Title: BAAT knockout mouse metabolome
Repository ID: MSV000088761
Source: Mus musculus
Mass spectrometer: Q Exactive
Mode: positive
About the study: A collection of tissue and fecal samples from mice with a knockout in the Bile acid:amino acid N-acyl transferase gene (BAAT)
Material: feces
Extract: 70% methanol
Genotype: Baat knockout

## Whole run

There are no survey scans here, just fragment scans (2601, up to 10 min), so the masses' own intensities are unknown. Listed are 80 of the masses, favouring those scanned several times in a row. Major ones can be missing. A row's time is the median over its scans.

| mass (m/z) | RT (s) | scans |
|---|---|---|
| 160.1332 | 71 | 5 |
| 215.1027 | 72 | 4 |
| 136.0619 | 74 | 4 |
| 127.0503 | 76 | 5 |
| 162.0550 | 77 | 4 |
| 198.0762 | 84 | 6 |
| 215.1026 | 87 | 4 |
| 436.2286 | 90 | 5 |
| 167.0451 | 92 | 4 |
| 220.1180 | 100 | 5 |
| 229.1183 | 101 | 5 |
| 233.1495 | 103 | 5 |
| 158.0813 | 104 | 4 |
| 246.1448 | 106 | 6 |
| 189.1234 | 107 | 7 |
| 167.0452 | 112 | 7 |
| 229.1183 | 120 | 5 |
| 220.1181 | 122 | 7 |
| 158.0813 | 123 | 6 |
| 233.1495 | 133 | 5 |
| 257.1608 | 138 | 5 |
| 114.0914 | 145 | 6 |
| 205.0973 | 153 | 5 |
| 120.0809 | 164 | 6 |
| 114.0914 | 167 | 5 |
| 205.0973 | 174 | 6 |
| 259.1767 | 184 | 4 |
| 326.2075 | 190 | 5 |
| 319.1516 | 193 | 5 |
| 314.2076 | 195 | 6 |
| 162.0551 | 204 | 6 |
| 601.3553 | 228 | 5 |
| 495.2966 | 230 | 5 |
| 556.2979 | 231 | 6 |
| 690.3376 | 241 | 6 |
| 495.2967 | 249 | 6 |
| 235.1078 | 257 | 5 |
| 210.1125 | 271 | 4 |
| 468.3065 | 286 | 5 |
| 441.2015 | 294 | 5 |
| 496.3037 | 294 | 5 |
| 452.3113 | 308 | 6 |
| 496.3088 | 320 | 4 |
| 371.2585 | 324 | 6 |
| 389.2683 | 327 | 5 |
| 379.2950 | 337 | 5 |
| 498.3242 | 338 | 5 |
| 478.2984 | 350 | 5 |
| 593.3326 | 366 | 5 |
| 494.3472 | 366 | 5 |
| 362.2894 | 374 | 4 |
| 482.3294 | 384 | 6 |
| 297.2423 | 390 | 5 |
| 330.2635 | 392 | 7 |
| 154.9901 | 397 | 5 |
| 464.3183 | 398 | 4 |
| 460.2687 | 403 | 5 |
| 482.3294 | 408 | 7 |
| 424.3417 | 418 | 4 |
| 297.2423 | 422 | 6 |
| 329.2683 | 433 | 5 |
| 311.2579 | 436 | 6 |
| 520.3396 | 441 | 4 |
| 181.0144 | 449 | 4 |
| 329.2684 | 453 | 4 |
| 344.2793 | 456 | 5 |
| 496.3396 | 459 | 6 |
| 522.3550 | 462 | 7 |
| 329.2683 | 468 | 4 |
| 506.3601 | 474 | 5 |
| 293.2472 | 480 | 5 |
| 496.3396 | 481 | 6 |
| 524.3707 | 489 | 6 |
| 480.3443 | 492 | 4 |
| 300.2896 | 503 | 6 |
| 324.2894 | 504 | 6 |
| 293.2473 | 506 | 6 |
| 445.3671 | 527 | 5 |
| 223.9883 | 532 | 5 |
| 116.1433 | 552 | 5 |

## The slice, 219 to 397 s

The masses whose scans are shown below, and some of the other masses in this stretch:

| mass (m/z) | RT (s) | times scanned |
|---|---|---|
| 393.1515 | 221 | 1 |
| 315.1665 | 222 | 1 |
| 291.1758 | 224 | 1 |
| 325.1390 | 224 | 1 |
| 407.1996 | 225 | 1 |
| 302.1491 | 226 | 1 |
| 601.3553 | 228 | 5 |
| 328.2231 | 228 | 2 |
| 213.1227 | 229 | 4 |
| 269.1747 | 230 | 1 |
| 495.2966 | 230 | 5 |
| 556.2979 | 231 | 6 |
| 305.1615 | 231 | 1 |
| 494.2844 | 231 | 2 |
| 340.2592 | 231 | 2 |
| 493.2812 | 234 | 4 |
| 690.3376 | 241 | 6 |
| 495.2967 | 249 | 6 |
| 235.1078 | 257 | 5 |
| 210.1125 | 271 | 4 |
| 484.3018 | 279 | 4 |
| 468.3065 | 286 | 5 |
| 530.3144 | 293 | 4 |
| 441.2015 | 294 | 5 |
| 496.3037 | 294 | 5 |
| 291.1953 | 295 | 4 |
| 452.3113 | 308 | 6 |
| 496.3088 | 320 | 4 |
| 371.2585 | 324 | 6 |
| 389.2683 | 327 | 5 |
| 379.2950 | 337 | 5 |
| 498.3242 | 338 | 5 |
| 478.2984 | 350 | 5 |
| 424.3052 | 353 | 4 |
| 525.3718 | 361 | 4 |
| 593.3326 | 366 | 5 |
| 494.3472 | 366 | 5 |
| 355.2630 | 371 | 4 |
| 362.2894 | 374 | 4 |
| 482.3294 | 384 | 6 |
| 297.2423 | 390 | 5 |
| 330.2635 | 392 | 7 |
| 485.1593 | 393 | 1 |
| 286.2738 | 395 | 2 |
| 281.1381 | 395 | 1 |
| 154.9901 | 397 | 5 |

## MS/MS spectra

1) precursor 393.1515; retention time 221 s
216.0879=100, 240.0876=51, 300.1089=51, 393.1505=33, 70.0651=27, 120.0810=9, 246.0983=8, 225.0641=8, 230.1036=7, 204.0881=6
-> [M+H]+ of C16H20N6O6; best candidate, uncertain: COC(=O)NC(C(=O)OC)C(O)Cc1c(C)nc2n(C)c3nc[nH]c3c(=O)n12.
Assigned peaks: 70.0651 C4H8N+; 120.0810 C8H10N+; 204.0881 C9H10N5O+; 216.0879 C10H10N5O+; 230.1036 C11H12N5O+; 240.0876 C12H10N5O+; 246.0983 C11H12N5O2+; 300.1089 C14H14N5O3+ (C2H7NO3 lost); 393.1505 C16H21N6O6+ precursor
Possible structures for C16H20N6O6 [M+H]+ (probability): COC(=O)NC(C(=O)OC)C(O)Cc1c(C)nc2n(C)c3nc[nH]c3c(=O)n12: 0.67; other: 0.33

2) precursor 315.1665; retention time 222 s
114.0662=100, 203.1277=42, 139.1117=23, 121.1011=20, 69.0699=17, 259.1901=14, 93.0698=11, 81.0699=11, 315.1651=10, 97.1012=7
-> Best ion formula, uncertain: C13H23N4O5+. This spectrum alone may not be enough to confirm it.
Assigned peaks: 69.0699 C5H9+; 81.0699 C6H9+; 93.0698 C7H9+; 97.1012 C7H13+; 114.0662 C4H8N3O+; 121.1011 C9H13+; 139.1117 C9H15O+; 203.1277 C10H19O4+; 315.1651 C13H23N4O5+ precursor

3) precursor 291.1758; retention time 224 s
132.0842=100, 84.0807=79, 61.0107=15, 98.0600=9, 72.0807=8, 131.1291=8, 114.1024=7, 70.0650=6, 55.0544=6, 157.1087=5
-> Small ions: 131.1291 C5H15N4+, 114.1024 C5H12N3+, 84.0807 C5H10N+, 72.0807 C4H10N+, 70.0650 C4H8N+, 55.0544 C4H7+.

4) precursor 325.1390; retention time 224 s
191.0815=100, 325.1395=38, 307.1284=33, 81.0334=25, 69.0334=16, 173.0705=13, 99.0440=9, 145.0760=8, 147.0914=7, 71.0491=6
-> Likely Quinoxalinedione + 2Methyl +, Cc1cc2[nH]c(=O)c(=O)n(CC(O)C(O)C(O)CO)c2cc1C (C15H20N2O6, [M+H]+).
Assigned peaks: 69.0334 C4H5O+; 71.0491 C4H7O+; 81.0334 C5H5O+; 99.0440 C5H7O2+; 145.0760 C9H9N2+; 147.0914 C9H11N2+; 173.0705 C10H9N2O+; 191.0815 C10H11N2O2+ (*n1c(=O)c(=O)[nH]c2cc(C)c(C)cc21); 307.1284 C15H19N2O5+ (H2O lost); 325.1395 C15H21N2O6+ precursor
Possible structures for C15H20N2O6 [M+H]+ (probability): Quinoxalinedione + 2Methyl +, Cc1cc2[nH]c(=O)c(=O)n(CC(O)C(O)C(O)CO)c2cc1C: 0.83; other: 0.17

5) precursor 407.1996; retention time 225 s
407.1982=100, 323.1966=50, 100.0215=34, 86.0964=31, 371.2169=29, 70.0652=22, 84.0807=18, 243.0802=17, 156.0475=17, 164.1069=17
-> Candidate ion formulas, none certain: C21H31N2O4S+, score 0.58. Top candidate: [M+H]+ of C21H30N2O4S. If C21H31N2O4S+: fragment formulas: 323.1966 C17H27N2O4+, 243.0802 C10H15N2O3S+, 164.1069 C10H14NO+, 156.0475 C7H10NOS+, 100.0215 C4H6NS+, 86.0964 C5H12N+, 84.0807 C5H10N+, 70.0652 C4H8N+.

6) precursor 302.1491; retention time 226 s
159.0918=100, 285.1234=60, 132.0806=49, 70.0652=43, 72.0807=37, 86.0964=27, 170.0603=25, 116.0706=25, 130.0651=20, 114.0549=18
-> Likely trp-pro, NC(Cc1c[nH]c2ccccc12)C(=O)N1CCCC1C(=O)O or a close isomer (C16H19N3O3, [M+H]+). Likely class: Carboxylic acids and derivatives.
Assigned peaks: 70.0652 C4H8N+; 72.0807 C4H10N+; 86.0964 C5H12N+; 114.0549 C5H8NO2+; 116.0706 C5H10NO2+; 130.0651 C9H8N+; 132.0806 C9H10N+; 159.0918 C10H11N2+; 170.0603 C11H8NO+; 285.1234 C16H17N2O3+ (NH3 lost)

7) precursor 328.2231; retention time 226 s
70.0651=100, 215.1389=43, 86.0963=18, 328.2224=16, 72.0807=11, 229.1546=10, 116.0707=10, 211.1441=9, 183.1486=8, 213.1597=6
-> Ion C16H30N3O4+, likely [M+H]+ of C16H29N3O4; structure open.
Assigned peaks: 70.0651 C4H8N+; 72.0807 C4H10N+; 86.0963 C5H12N+; 116.0707 C5H10NO2+; 183.1486 C10H19N2O+; 211.1441 C11H19N2O2+; 213.1597 C11H21N2O2+; 215.1389 C10H19N2O3+; 229.1546 C11H21N2O3+ (C5H9NO lost); 328.2224 C16H30N3O4+ precursor
Possible structures for C16H29N3O4 [M+H]+ (probability): Ile-Pro-Val, CCC(C)C(N)C(=O)N1CCCC1C(=O)NC(C(=O)O)C(C)C: 0.28; Leu-Pro-Val, CC(C)CC(N)C(=O)N1CCCC1C(=O)NC(C(=O)O)C(C)C: 0.10; CCC(C)C(NC(=O)C1CCCN1C(=O)C(N)C(C)C)C(=O)O: 0.03; other: 0.59

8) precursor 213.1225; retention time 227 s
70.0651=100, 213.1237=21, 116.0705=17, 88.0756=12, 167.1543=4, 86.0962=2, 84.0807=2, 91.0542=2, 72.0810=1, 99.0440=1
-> [M+H]+ of C10H16N2O3; a weak lead is Pro-Pro, O=C(O)C1CCCN1C(=O)C1CCCN1 or something close to it.
Assigned peaks: 70.0651 C4H8N+; 88.0756 C4H10NO+; 116.0705 C5H10NO2+ (C5H7NO lost); 213.1237 C10H17N2O3+ precursor

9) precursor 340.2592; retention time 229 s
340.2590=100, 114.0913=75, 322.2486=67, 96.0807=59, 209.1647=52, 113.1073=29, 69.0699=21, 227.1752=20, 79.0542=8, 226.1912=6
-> Likely O=C1CCCCCNC(=O)CCCCCNC(=O)CCCCCN1 (C18H33N3O3, [M+H]+).
Assigned peaks: 69.0699 C5H9+; 79.0542 C6H7+; 96.0807 C6H10N+; 113.1073 C6H13N2+; 114.0913 C6H12NO+; 209.1647 C12H21N2O+; 226.1912 C12H24N3O+; 227.1752 C12H23N2O2+; 322.2486 C18H32N3O2+ (H2O lost); 340.2590 C18H34N3O3+ precursor
Possible structures for C18H33N3O3 [M+H]+ (probability): O=C1CCCCCNC(=O)CCCCCNC(=O)CCCCCN1: 0.75; other: 0.25

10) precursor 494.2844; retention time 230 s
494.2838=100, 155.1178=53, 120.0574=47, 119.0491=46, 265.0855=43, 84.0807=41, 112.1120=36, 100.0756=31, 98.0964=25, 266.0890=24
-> Best ion formula, uncertain: C28H37N4O4+. The selected precursor is its M+1 isotope peak.

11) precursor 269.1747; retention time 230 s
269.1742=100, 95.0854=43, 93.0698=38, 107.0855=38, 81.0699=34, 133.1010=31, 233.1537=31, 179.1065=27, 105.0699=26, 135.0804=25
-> Losses from the precursor: 2 H2O to 233.1537. Small ions: 135.0804 C9H11O+, 133.1010 C10H13+, 107.0855 C8H11+, 105.0699 C8H9+, 95.0854 C7H11+, 93.0698 C7H9+, 81.0699 C6H9+.

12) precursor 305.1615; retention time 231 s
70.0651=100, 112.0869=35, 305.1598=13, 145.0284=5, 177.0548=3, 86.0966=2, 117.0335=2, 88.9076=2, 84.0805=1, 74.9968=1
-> Best ion formula, uncertain: C15H21N4O3+.
Assigned peaks: 70.0651 C4H8N+; 112.0869 C5H10N3+; 145.0284 C9H5O2+; 305.1598 C15H21N4O3+ precursor
Possible structures for C15H20N4O3 [M+H]+ (probability): COc1cc(C=CC(=O)NC2CCCN2C(=N)N)ccc1O (in silico): 0.13; other: 0.87

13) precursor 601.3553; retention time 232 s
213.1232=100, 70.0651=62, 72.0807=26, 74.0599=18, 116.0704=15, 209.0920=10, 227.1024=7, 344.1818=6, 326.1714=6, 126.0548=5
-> Best ion formula, uncertain: C27H49N6O9+.
Assigned peaks: 70.0651 C4H8N+; 72.0807 C4H10N+; 74.0599 C3H8NO+; 116.0704 C5H10NO2+; 126.0548 C6H8NO2+; 209.0920 C10H13N2O3+; 213.1232 C10H17N2O3+; 227.1024 C10H15N2O4+; 326.1714 C15H24N3O5+; 344.1818 C15H26N3O6+

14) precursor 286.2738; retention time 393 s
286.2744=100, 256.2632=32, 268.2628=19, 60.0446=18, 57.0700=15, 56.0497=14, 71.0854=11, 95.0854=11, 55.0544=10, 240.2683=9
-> The ion is C17H36NO2+.
Assigned peaks: 55.0544 C4H7+; 56.0497 C3H6N+; 57.0700 C4H9+; 60.0446 C2H6NO+; 71.0854 C5H11+; 95.0854 C7H11+; 240.2683 C16H34N+ (CH2O2 lost); 256.2632 C16H34NO+ (CH2O lost); 268.2628 C17H34NO+ (H2O lost); 286.2744 C17H36NO2+ precursor

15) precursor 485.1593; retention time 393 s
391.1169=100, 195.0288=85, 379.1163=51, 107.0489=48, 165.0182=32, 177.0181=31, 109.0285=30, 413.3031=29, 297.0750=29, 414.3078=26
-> Ion C29H25O7+, likely [M+H]+ of C29H24O7; structure open. Likely class: Diarylheptanoids.
Assigned peaks: 107.0489 C7H7O+; 109.0285 C6H5O2+; 165.0182 C8H5O4+; 177.0181 C9H5O4+; 195.0288 C9H7O5+; 297.0750 C17H13O5+; 379.1163 C22H19O6+; 391.1169 C23H19O6+ (C6H6O lost)

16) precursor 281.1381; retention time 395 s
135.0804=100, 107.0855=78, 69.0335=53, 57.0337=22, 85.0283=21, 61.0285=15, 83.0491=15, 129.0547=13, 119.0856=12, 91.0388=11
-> The ion is C15H21O5+.
Assigned peaks: 57.0337 C3H5O+; 61.0285 C2H5O2+; 69.0335 C4H5O+; 83.0491 C5H7O+; 85.0283 C4H5O2+; 91.0388 C3H7O3+; 107.0855 C8H11+; 119.0856 C9H11+; 129.0547 C6H9O3+; 135.0804 C9H11O+
Possible structures for C15H22O6 [M+H-H2O]+ (probability): Cc1ccc(C2OC(CO)C(O)C(C(O)CO)O2)cc1C: 0.27; Cc1ccc(C2OCC(O)C(C(O)C(O)CO)O2)cc1C: 0.09; Cc1ccc(C2OCC(O)C(C(O)C(O)CO)O2)c(C)c1: 0.07; other: 0.57

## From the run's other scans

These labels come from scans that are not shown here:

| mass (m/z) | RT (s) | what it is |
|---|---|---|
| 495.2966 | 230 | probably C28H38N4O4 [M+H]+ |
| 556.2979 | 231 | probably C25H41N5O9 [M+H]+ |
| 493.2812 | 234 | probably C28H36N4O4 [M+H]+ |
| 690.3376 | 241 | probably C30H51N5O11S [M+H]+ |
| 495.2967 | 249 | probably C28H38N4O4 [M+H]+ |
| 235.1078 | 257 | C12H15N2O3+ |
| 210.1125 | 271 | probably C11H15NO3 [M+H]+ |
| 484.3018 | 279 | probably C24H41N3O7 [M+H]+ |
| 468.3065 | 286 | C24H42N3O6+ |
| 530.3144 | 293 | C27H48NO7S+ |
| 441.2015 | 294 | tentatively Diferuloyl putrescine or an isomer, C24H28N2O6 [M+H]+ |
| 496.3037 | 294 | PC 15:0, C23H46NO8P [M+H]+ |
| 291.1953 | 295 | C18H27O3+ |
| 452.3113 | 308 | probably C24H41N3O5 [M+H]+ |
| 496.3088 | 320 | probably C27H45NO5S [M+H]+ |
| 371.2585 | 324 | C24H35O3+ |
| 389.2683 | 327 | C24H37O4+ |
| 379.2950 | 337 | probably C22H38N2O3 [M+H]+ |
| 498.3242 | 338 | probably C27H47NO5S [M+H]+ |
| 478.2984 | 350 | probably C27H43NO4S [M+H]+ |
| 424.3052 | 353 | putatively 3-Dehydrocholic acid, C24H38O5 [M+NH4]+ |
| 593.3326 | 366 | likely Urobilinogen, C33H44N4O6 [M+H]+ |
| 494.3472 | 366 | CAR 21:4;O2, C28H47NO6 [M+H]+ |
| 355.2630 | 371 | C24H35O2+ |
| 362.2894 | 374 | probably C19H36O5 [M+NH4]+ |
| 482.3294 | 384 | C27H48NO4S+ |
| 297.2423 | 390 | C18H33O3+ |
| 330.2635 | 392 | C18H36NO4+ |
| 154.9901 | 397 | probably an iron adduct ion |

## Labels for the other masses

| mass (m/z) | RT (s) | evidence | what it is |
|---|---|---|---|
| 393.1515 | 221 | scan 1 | tentatively COC(=O)NC(C(=O)OC)C(O)Cc1c(C)nc2n(C)c3nc[nH]c3c(=O)n12, C16H20N6O6 [M+H]+ |
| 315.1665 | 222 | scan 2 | tentatively C13H23N4O5+ |
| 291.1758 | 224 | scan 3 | no label |
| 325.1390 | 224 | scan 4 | likely Quinoxalinedione + 2Methyl +, C15H20N2O6 [M+H]+ |
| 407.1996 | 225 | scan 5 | no label |
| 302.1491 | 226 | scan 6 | likely trp-pro or an isomer, C16H19N3O3 [M+H]+ |
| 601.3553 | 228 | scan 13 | tentatively C27H49N6O9+ |
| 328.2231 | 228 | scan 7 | probably C16H29N3O4 [M+H]+ |
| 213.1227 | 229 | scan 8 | tentatively Pro-Pro or an isomer, C10H16N2O3 [M+H]+ |
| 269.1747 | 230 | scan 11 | no label |
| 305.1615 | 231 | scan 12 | tentatively C15H21N4O3+ |
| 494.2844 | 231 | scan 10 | perhaps an isotope peak of C28H37N4O4+ |
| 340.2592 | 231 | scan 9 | likely O=C1CCCCCNC(=O)CCCCCNC(=O)CCCCCN1, C18H33N3O3 [M+H]+, usually a lab contaminant |
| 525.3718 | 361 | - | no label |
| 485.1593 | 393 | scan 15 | probably C29H24O7 [M+H]+ |
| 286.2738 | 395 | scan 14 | C17H36NO2+ |
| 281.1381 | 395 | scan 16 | C15H21O5+ |